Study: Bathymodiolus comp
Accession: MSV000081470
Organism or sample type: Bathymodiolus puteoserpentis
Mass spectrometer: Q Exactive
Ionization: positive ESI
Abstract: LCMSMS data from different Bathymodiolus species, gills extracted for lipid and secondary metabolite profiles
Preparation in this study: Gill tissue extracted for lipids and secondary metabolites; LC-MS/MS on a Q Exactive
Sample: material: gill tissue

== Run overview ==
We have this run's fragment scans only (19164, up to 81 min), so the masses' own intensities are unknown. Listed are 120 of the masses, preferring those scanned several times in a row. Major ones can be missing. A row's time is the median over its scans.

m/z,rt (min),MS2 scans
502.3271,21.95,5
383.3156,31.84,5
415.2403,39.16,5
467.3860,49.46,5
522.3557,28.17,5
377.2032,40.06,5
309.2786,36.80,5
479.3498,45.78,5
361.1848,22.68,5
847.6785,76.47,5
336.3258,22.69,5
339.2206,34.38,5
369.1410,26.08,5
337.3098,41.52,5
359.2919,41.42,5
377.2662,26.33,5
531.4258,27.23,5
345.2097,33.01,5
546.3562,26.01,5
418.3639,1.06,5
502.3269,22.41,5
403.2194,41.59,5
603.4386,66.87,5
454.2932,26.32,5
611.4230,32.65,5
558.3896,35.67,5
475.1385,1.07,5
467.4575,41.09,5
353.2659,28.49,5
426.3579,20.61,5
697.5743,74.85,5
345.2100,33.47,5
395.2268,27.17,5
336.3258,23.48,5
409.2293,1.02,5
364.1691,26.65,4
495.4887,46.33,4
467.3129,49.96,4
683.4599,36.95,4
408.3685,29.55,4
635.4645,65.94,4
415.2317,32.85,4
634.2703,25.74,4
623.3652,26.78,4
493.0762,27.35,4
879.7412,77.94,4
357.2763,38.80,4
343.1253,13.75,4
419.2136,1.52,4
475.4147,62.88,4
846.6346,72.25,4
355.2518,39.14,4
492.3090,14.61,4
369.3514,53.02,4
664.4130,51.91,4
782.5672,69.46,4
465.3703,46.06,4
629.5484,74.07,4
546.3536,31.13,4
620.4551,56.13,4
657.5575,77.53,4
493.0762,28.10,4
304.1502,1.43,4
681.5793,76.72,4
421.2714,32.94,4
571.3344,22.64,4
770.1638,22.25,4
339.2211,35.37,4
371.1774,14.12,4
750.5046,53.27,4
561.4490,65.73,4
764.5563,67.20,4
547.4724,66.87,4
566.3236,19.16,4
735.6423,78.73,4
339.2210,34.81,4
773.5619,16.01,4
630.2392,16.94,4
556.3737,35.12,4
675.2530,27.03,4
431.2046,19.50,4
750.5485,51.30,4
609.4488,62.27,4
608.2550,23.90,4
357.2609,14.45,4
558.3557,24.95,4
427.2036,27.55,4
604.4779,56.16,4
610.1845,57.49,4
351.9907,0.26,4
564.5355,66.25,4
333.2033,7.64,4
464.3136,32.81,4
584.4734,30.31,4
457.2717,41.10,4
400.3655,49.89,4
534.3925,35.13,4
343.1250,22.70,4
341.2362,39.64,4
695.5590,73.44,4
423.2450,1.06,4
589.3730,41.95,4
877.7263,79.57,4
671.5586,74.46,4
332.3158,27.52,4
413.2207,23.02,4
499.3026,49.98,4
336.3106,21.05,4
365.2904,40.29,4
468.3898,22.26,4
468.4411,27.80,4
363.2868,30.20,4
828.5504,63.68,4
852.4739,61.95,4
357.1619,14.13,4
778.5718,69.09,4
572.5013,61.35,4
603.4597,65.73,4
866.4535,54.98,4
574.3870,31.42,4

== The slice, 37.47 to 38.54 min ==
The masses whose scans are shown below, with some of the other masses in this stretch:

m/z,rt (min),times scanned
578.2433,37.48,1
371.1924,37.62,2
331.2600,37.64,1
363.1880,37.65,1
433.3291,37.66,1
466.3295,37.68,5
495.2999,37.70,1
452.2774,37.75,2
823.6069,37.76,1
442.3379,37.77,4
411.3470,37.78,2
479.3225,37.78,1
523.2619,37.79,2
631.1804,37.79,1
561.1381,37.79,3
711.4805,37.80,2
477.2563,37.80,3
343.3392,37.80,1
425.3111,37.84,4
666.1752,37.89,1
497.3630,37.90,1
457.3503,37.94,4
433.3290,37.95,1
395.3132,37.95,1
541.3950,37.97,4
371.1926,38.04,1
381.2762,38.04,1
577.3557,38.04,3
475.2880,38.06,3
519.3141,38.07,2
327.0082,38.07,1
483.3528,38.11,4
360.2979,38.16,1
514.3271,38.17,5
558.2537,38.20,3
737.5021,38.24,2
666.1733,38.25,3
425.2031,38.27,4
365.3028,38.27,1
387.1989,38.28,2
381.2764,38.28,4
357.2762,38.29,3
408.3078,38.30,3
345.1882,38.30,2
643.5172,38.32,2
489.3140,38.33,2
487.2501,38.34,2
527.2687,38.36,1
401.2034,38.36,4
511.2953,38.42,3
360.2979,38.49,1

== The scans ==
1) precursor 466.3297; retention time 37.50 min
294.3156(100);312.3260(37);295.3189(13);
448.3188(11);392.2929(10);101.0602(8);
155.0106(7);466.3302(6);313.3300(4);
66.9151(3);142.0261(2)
Ion C23H49NO6P+, likely [M+H]+ of C23H48NO6P; structure open. (p = 0.97). Class: Glycerophospholipids.
Assigned peaks: 466.3302 C23H49NO6P+ precursor; 448.3188 C23H47NO5P+; 392.2929 C20H43NO4P+; 312.3260 C20H42NO+; 294.3156 C20H40N+; 155.0106 C3H8O5P+; 101.0602 C5H9O2+

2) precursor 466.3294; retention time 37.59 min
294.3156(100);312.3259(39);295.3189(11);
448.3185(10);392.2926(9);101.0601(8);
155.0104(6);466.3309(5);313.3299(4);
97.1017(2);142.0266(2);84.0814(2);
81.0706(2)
Ion C23H49NO6P+, likely [M+H]+ of C23H48NO6P; structure open. (p = 0.97). Class: Glycerophospholipids.
Assigned peaks: 466.3309 C23H49NO6P+ precursor; 448.3185 C23H47NO5P+; 392.2926 C20H43NO4P+; 294.3156 C20H40N+; 155.0104 C3H8O5P+; 101.0601 C5H9O2+

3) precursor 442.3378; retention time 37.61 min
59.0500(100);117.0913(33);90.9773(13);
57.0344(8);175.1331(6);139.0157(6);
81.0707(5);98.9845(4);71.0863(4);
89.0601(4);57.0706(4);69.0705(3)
PPG (7), CC(O)COC(C)COC(C)COC(C)COC(C)COC(C)COC(C)CO or a close isomer (C21H44O8, [M+NH4]+). (p = 0.93). Class: Organooxygen compounds.
Assigned peaks: 175.1331 C9H19O3+; 117.0913 C6H13O2+; 89.0601 C4H9O2+; 81.0707 C6H9+; 71.0863 C5H11+; 59.0500 C3H7O+; 57.0344 C3H5O+
Structure candidates for C21H44O8 [M+NH4]+, most likely first: PPG (7), CC(O)COC(C)COC(C)COC(C)COC(C)COC(C)COC(C)CO (0.34); CC(O)COCC(C)OCC(C)OCC(C)OCC(C)OCC(C)OCC(C)O (0.06); other (0.60)

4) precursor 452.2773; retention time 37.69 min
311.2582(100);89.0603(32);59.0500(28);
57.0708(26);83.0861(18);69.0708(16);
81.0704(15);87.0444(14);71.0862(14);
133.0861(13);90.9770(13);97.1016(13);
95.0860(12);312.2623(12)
LPE 16:1, C21H42NO7P, [M+H]+; lysophosphatidylethanolamine by its class-specific fragments.
Assigned peaks: 311.2582 C19H35O3+; 133.0861 C6H13O3+; 97.1016 C7H13+; 95.0860 C7H11+; 89.0603 C4H9O2+; 87.0444 C4H7O2+; 83.0861 C6H11+; 81.0704 C6H9+; 71.0862 C5H11+; 69.0708 C5H9+; 59.0500 C3H7O+; 57.0708 C4H9+

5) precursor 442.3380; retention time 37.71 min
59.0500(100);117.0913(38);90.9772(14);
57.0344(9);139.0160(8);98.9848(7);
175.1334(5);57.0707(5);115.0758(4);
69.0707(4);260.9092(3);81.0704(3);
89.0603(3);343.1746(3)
PPG (7), CC(O)COC(C)COC(C)COC(C)COC(C)COC(C)COC(C)CO or a close isomer (C21H44O8, [M+NH4]+). (p = 0.92). Class: Organooxygen compounds.
Assigned peaks: 175.1334 C9H19O3+; 117.0913 C6H13O2+; 115.0758 C6H11O2+; 69.0707 C5H9+; 59.0500 C3H7O+; 57.0707 C4H9+; 57.0344 C3H5O+
Structure candidates for C21H44O8 [M+NH4]+, most likely first: PPG (7), CC(O)COC(C)COC(C)COC(C)COC(C)COC(C)COC(C)CO (0.34); CC(O)COCC(C)OCC(C)OCC(C)OCC(C)OCC(C)OCC(C)O (0.06); other (0.60)

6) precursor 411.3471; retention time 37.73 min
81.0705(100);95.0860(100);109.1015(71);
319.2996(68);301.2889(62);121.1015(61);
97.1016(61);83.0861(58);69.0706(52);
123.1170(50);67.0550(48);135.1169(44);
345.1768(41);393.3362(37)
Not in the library, but it fragments like MG 18:1 offset by +54.0470 = +C4H6. Formula C25H46O4, [M+H]+. The link is tentative.
Assigned peaks: 393.3362 C25H45O3+; 319.2996 C22H39O+; 301.2889 C22H37+; 135.1169 C10H15+; 123.1170 C9H15+; 121.1015 C9H13+; 109.1015 C8H13+; 97.1016 C7H13+; 95.0860 C7H11+; 83.0861 C6H11+; 81.0705 C6H9+; 69.0706 C5H9+; 67.0550 C5H7+

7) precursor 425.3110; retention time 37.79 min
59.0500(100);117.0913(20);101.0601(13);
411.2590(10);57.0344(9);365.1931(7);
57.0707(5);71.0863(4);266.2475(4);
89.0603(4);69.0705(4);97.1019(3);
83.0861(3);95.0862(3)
C21H44O8, [M+H]+: PPG (7) or an isomer (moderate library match). CC(O)COC(C)COC(C)COC(C)COC(C)COC(C)COC(C)CO. Class: Organic oxygen compounds > Organooxygen compounds.
Assigned peaks: 117.0913 C6H13O2+; 89.0603 C4H9O2+; 59.0500 C3H7O+; 57.0344 C3H5O+

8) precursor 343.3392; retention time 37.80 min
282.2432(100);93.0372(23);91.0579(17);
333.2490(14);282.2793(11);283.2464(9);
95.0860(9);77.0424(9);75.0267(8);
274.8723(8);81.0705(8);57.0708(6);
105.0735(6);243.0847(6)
Low-mass fragments fit 95.0860 C7H11+, 81.0705 C6H9+. No formula scored well. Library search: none.

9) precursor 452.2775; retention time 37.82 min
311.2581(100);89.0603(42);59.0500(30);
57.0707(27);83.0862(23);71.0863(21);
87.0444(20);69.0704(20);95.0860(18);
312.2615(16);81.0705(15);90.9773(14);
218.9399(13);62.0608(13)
lysophosphatidylethanolamine; LPE 16:1; C21H42NO7P; [M+H]+.
Assigned peaks: 311.2581 C19H35O3+; 95.0860 C7H11+; 89.0603 C4H9O2+; 87.0444 C4H7O2+; 83.0862 C6H11+; 81.0705 C6H9+; 71.0863 C5H11+; 69.0704 C5H9+; 62.0608 C2H8NO+; 59.0500 C3H7O+; 57.0707 C4H9+

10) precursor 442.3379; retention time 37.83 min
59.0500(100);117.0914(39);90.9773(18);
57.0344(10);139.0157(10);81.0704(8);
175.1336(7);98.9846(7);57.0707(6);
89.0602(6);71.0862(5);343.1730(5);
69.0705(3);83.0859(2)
PPG (7), CC(O)COC(C)COC(C)COC(C)COC(C)COC(C)COC(C)CO or a close isomer (C21H44O8, [M+NH4]+). (p = 0.92). Class: Organooxygen compounds.
Assigned peaks: 175.1336 C9H19O3+; 117.0914 C6H13O2+; 89.0602 C4H9O2+; 81.0704 C6H9+; 71.0862 C5H11+; 59.0500 C3H7O+; 57.0707 C4H9+; 57.0344 C3H5O+
Structure candidates for C21H44O8 [M+NH4]+, most likely first: PPG (7), CC(O)COC(C)COC(C)COC(C)COC(C)COC(C)COC(C)CO (0.34); CC(O)COCC(C)OCC(C)OCC(C)OCC(C)OCC(C)OCC(C)O (0.06); other (0.60)

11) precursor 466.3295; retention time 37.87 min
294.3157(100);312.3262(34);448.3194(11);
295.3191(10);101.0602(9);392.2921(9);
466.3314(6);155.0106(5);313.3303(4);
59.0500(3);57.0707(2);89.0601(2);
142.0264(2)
Ion C23H49NO6P+, likely [M+H]+ of C23H48NO6P; structure open. (p = 0.96). Class: Glycerophospholipids.
Assigned peaks: 466.3314 C23H49NO6P+ precursor; 448.3194 C23H47NO5P+; 312.3262 C20H42NO+; 294.3157 C20H40N+; 155.0106 C3H8O5P+; 101.0602 C5H9O2+

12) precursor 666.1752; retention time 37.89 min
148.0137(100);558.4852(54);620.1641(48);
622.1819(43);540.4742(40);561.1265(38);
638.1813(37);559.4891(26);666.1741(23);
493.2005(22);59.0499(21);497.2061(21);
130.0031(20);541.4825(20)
Mass differences fit CO to 638.1813. Low-mass fragments fit 59.0499 C3H7O+. No formula scored well. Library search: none.

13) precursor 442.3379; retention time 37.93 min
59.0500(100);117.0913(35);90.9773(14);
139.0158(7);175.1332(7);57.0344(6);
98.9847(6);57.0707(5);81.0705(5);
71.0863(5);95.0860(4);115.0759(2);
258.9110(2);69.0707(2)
PPG (7), CC(O)COC(C)COC(C)COC(C)COC(C)COC(C)COC(C)CO or a close isomer (C21H44O8, [M+NH4]+). (p = 0.92). Class: Organooxygen compounds.
Assigned peaks: 175.1332 C9H19O3+; 117.0913 C6H13O2+; 81.0705 C6H9+; 71.0863 C5H11+; 59.0500 C3H7O+; 57.0707 C4H9+; 57.0344 C3H5O+
Structure candidates for C21H44O8 [M+NH4]+, most likely first: PPG (7), CC(O)COC(C)COC(C)COC(C)COC(C)COC(C)COC(C)CO (0.34); CC(O)COCC(C)OCC(C)OCC(C)OCC(C)OCC(C)OCC(C)O (0.06); other (0.60)

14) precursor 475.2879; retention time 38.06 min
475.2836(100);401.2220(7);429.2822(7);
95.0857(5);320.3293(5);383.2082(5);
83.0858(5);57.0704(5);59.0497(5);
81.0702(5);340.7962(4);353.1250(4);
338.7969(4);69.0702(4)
Low-mass fragments fit 95.0857 C7H11+, 83.0858 C6H11+, 81.0702 C6H9+, 69.0702 C5H9+, 59.0497 C3H7O+, 57.0704 C4H9+. No formula scored well. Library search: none.

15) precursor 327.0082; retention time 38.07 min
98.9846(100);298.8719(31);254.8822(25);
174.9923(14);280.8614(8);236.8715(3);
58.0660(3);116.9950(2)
Tentative composition C9H19Cl3O4P+.

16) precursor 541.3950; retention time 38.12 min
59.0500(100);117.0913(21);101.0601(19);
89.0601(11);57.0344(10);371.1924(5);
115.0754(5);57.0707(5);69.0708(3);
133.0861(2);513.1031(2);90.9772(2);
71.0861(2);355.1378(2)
Tentatively PPG (9), CC(O)COC(C)COC(C)COC(C)COC(C)COC(C)COC(C)COC(C)COC(C)CO (C27H56O10, [M+H]+). (p = 0.62). Class: Organooxygen compounds.
Assigned peaks: 371.1924 C15H31O10+; 117.0913 C6H13O2+; 115.0754 C6H11O2+; 101.0601 C5H9O2+; 89.0601 C4H9O2+; 59.0500 C3H7O+; 57.0707 C4H9+; 57.0344 C3H5O+
Structure candidates for C27H56O10 [M+H]+, most likely first: PPG (9), CC(O)COC(C)COC(C)COC(C)COC(C)COC(C)COC(C)COC(C)COC(C)CO (0.62); other (0.38)

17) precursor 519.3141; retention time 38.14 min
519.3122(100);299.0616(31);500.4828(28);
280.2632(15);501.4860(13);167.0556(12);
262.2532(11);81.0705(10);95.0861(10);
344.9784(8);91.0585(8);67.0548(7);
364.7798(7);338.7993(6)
Likely siloxane background ion. This scan alone may not settle the call. (p = 0.93)

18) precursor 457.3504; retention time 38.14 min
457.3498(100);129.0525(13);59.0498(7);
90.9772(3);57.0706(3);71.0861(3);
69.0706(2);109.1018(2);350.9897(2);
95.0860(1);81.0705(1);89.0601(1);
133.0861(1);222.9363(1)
Low-mass fragments fit 133.0861 C6H13O3+, 109.1018 C8H13+, 95.0860 C7H11+, 89.0601 C4H9O2+, 81.0705 C6H9+, 71.0861 C5H11+, 69.0706 C5H9+, 59.0498 C3H7O+, 57.0706 C4H9+. No formula scored well. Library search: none.

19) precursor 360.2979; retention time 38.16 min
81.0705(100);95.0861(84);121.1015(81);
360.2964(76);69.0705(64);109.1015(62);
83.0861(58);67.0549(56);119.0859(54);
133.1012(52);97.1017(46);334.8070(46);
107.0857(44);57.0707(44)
Low-mass fragments fit 133.1012 C10H13+, 121.1015 C9H13+, 119.0859 C9H11+, 109.1015 C8H13+, 107.0857 C8H11+, 97.1017 C7H13+, 95.0861 C7H11+, 83.0861 C6H11+, 81.0705 C6H9+, 69.0705 C5H9+, 67.0549 C5H7+, 57.0707 C4H9+. No formula scored well. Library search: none.

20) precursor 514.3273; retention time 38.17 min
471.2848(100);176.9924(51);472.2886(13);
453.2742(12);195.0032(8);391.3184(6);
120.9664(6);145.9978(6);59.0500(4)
Probably LPE O-20:2, C25H50NO6P, as [M+Na]+. (p = 0.70).
Assigned peaks: 471.2848 C23H45NaO6P+; 453.2742 C23H43NaO5P+; 391.3184 C23H44NaO3+; 195.0032 C3H9NaO6P+; 176.9924 C3H7NaO5P+; 145.9978 C2H6NNaO3P+; 59.0500 C3H7O+

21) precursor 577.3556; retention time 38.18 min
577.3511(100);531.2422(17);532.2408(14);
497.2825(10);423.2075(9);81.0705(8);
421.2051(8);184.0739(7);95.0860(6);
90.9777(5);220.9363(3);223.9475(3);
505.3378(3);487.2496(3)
Low-mass fragments fit 95.0860 C7H11+, 81.0705 C6H9+. No formula scored well. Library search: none.

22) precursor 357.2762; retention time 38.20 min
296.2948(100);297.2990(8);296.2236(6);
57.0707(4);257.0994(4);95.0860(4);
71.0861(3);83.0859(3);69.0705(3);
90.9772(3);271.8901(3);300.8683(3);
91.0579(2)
Ion formula C22H38NaO2+; adduct and structure open. This ion alone may not settle the call.

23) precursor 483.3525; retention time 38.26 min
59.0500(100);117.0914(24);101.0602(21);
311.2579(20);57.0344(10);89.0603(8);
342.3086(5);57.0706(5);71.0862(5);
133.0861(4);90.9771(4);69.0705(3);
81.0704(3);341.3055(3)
[M+H]+ of C24H50O9; probably PPG (8), CC(O)COC(C)COC(C)COC(C)COC(C)COC(C)COC(C)COC(C)CO or a near isomer. (p = 0.81). Class: Organooxygen compounds.
Assigned peaks: 133.0861 C6H13O3+; 117.0914 C6H13O2+; 101.0602 C5H9O2+; 89.0603 C4H9O2+; 71.0862 C5H11+; 59.0500 C3H7O+; 57.0706 C4H9+; 57.0344 C3H5O+
Structure candidates for C24H50O9 [M+H]+, most likely first: PPG (8), CC(O)COC(C)COC(C)COC(C)COC(C)COC(C)COC(C)COC(C)CO (0.23); CC(O)COC(C)COC(C)COC(C)COCC(C)OCC(C)OCC(C)OCC(C)O (0.13); other (0.64)

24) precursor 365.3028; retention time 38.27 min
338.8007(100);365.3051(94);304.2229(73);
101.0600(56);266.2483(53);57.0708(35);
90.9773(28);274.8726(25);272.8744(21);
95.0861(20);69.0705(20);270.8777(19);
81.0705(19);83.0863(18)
Tentative composition C21H42NaO3+. Much of the strong signal is not assigned to this ion.

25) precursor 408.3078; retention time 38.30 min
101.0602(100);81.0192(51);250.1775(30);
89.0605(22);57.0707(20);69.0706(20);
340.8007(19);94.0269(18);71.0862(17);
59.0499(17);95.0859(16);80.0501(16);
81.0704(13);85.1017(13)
Low-mass fragments fit 101.0602 C5H9O2+, 95.0859 C7H11+, 89.0605 C4H9O2+, 85.1017 C6H13+, 81.0704 C6H9+, 80.0501 C5H6N+, 71.0862 C5H11+, 69.0706 C5H9+, 59.0499 C3H7O+. Possible markers: 89.0605 (polyethylene glycol unit). No formula scored well. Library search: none.

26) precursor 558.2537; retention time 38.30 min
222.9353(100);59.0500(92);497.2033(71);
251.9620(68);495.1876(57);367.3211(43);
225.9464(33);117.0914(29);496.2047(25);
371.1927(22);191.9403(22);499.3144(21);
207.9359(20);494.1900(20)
Low-mass fragments fit 117.0914 C6H13O2+. No formula scored well. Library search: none.

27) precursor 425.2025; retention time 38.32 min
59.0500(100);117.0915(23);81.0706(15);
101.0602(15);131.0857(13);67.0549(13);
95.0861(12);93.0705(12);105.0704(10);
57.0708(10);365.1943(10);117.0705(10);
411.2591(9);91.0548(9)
Candidate ion formulas, none certain: C18H33O11+ 0.85; C19H29N4O7+ 0.08. If right, neutral C18H32O11, [M+H]+. Under C18H33O11+: assigned product ions: 131.0857 C10H11+, 117.0915 C6H13O2+, 117.0705 C9H9+, 105.0704 C8H9+, 101.0602 C5H9O2+, 95.0861 C7H11+, 93.0705 C7H9+, 91.0548 C7H7+, 81.0706 C6H9+, 67.0549 C5H7+, 59.0500 C3H7O+, 57.0708 C4H9+. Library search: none.

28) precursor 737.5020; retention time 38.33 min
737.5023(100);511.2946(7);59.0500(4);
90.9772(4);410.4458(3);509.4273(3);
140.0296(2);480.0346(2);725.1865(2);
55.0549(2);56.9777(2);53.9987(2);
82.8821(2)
Low-mass fragments fit 59.0500 C3H7O+, 55.0549 C4H7+. No formula scored well. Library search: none.

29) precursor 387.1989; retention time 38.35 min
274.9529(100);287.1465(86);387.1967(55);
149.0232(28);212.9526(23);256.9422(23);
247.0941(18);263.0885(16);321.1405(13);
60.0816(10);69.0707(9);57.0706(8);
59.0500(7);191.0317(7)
Low-mass fragments fit 69.0707 C5H9+, 60.0816 C3H10N+, 59.0500 C3H7O+, 57.0706 C4H9+. No formula scored well. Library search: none.

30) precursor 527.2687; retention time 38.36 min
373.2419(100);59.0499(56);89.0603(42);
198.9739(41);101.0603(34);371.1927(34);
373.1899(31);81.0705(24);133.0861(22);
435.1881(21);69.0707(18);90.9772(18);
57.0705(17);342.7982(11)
Low-mass fragments fit 133.0861 C6H13O3+, 101.0603 C5H9O2+, 89.0603 C4H9O2+, 81.0705 C6H9+, 69.0707 C5H9+, 59.0499 C3H7O+, 57.0705 C4H9+. Possible markers: 133.0861 (polyethylene glycol unit), 89.0603 (polyethylene glycol unit). No formula scored well. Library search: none.

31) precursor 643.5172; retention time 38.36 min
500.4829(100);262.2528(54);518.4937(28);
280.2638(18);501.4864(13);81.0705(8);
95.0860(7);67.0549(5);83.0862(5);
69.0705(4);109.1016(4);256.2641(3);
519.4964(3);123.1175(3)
[M+H]+ of C36H71N2O5P; a weak lead is CCCCCCCCCC=CCCC=CC(O)C(COP(=O)(O)CCN)NC(=O)CCCCCCCCCCCCCCC or something close to it. (p = 0.52). Class: Sphingolipids.
Assigned peaks: 518.4937 C34H64NO2+; 500.4829 C34H62NO+; 280.2638 C18H34NO+; 109.1016 C8H13+; 95.0860 C7H11+; 83.0862 C6H11+; 81.0705 C6H9+; 69.0705 C5H9+; 67.0549 C5H7+
Structure candidates for C36H71N2O5P [M+H]+, most likely first: CCCCCCCCCC=CCCC=CC(O)C(COP(=O)(O)CCN)NC(=O)CCCCCCCCCCCCCCC (0.38); other (0.62)

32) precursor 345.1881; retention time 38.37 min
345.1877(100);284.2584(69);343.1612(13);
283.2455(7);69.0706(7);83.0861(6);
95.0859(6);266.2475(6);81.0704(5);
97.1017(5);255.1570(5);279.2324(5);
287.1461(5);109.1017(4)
Low-mass fragments fit 109.1017 C8H13+, 97.1017 C7H13+, 95.0859 C7H11+, 83.0861 C6H11+, 81.0704 C6H9+, 69.0706 C5H9+. No formula scored well. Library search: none.

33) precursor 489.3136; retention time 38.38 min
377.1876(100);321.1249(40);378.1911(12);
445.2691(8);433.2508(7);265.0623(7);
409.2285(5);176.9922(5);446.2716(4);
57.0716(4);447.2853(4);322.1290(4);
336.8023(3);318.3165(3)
Ion formula C23H48NNaO6P+; adduct and structure open. The selected precursor is its M+1 isotope peak.

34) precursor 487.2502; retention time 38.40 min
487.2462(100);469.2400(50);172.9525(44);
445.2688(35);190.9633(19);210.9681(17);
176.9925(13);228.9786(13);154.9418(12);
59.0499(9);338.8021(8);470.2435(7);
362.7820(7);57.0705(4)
Mass differences fit H2O to 469.2400. Low-mass fragments fit 59.0499 C3H7O+, 57.0705 C4H9+. No formula scored well. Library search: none.

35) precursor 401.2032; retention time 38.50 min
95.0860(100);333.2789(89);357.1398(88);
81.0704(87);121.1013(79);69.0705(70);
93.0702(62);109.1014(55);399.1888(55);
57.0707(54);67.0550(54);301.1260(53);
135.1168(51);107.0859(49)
Low-mass fragments fit 135.1168 C10H15+, 121.1013 C9H13+, 109.1014 C8H13+, 107.0859 C8H11+, 95.0860 C7H11+, 93.0702 C7H9+, 81.0704 C6H9+, 69.0705 C5H9+, 67.0550 C5H7+. No formula scored well. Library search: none.

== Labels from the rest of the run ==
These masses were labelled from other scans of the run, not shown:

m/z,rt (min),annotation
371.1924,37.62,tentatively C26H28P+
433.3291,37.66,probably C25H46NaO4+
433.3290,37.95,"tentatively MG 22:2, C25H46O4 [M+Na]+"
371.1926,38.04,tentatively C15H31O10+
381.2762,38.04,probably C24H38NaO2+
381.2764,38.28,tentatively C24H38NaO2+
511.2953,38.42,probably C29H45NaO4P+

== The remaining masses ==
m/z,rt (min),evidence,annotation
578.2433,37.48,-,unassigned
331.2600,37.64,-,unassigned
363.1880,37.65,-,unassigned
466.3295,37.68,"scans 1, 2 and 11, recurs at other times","probably C23H48NO6P [M+H]+ (perhaps background, or a peak's tail)"
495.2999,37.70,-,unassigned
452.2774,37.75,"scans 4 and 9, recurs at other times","LPE 16:1, C21H42NO7P [M+H]+ (perhaps background, or a peak's tail)"
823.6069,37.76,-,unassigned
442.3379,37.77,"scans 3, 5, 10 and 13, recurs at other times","PPG (7) or an isomer, C21H44O8 [M+NH4]+, usually a lab contaminant (perhaps background, or a peak's tail)"
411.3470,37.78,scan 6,probably C25H46O4 [M+H]+
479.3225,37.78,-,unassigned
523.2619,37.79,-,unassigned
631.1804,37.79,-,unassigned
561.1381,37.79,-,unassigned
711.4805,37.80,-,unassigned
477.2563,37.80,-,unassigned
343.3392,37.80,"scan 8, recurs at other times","unassigned (perhaps background, or a peak's tail)"
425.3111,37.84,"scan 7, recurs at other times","tentatively PPG (7) or an isomer, C21H44O8 [M+H]+, usually a lab contaminant (perhaps background, or a peak's tail)"
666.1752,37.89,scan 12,unassigned
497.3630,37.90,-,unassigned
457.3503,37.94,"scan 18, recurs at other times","unassigned (perhaps background, or a peak's tail)"
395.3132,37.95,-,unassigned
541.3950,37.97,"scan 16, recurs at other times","tentatively PPG (9), C27H56O10 [M+H]+, usually a lab contaminant (perhaps background, or a peak's tail)"
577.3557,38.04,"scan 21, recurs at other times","unassigned (perhaps background, or a peak's tail)"
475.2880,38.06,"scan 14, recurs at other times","unassigned (perhaps background, or a peak's tail)"
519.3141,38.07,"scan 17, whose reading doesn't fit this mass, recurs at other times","unassigned (perhaps background, or a peak's tail)"
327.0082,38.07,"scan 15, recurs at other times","tentatively C9H19Cl3O4P+ (perhaps background, or a peak's tail)"
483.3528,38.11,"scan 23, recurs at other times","likely PPG (8) or an isomer, C24H50O9 [M+H]+, usually a lab contaminant (perhaps background, or a peak's tail)"
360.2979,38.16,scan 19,unassigned
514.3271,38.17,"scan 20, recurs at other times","likely LPE O-20:2, C25H50NO6P [M+Na]+ (perhaps background, or a peak's tail)"
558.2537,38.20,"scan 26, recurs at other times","unassigned (perhaps background, or a peak's tail)"
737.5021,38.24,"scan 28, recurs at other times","unassigned (perhaps background, or a peak's tail)"
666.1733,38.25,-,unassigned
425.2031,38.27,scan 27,unassigned
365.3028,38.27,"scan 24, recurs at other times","tentatively C21H42NaO3+ (the spectrum may be mixed) (perhaps background, or a peak's tail)"
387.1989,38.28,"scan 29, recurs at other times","unassigned (perhaps background, or a peak's tail)"
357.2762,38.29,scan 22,probably C22H38NaO2+
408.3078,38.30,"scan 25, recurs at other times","unassigned (perhaps background, or a peak's tail)"
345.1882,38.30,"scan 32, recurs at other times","unassigned (perhaps background, or a peak's tail)"
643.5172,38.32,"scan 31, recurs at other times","tentatively CCCCCCCCCC=CCCC=CC(O)C(COP(=O)(O)CCN)NC(=O)CCCCCCCCCCCCCCC or an isomer, C36H71N2O5P [M+H]+ (perhaps background, or a peak's tail)"
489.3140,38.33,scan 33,perhaps an isotope peak of C23H48NNaO6P+
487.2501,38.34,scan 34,unassigned
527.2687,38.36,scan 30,unassigned
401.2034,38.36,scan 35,unassigned
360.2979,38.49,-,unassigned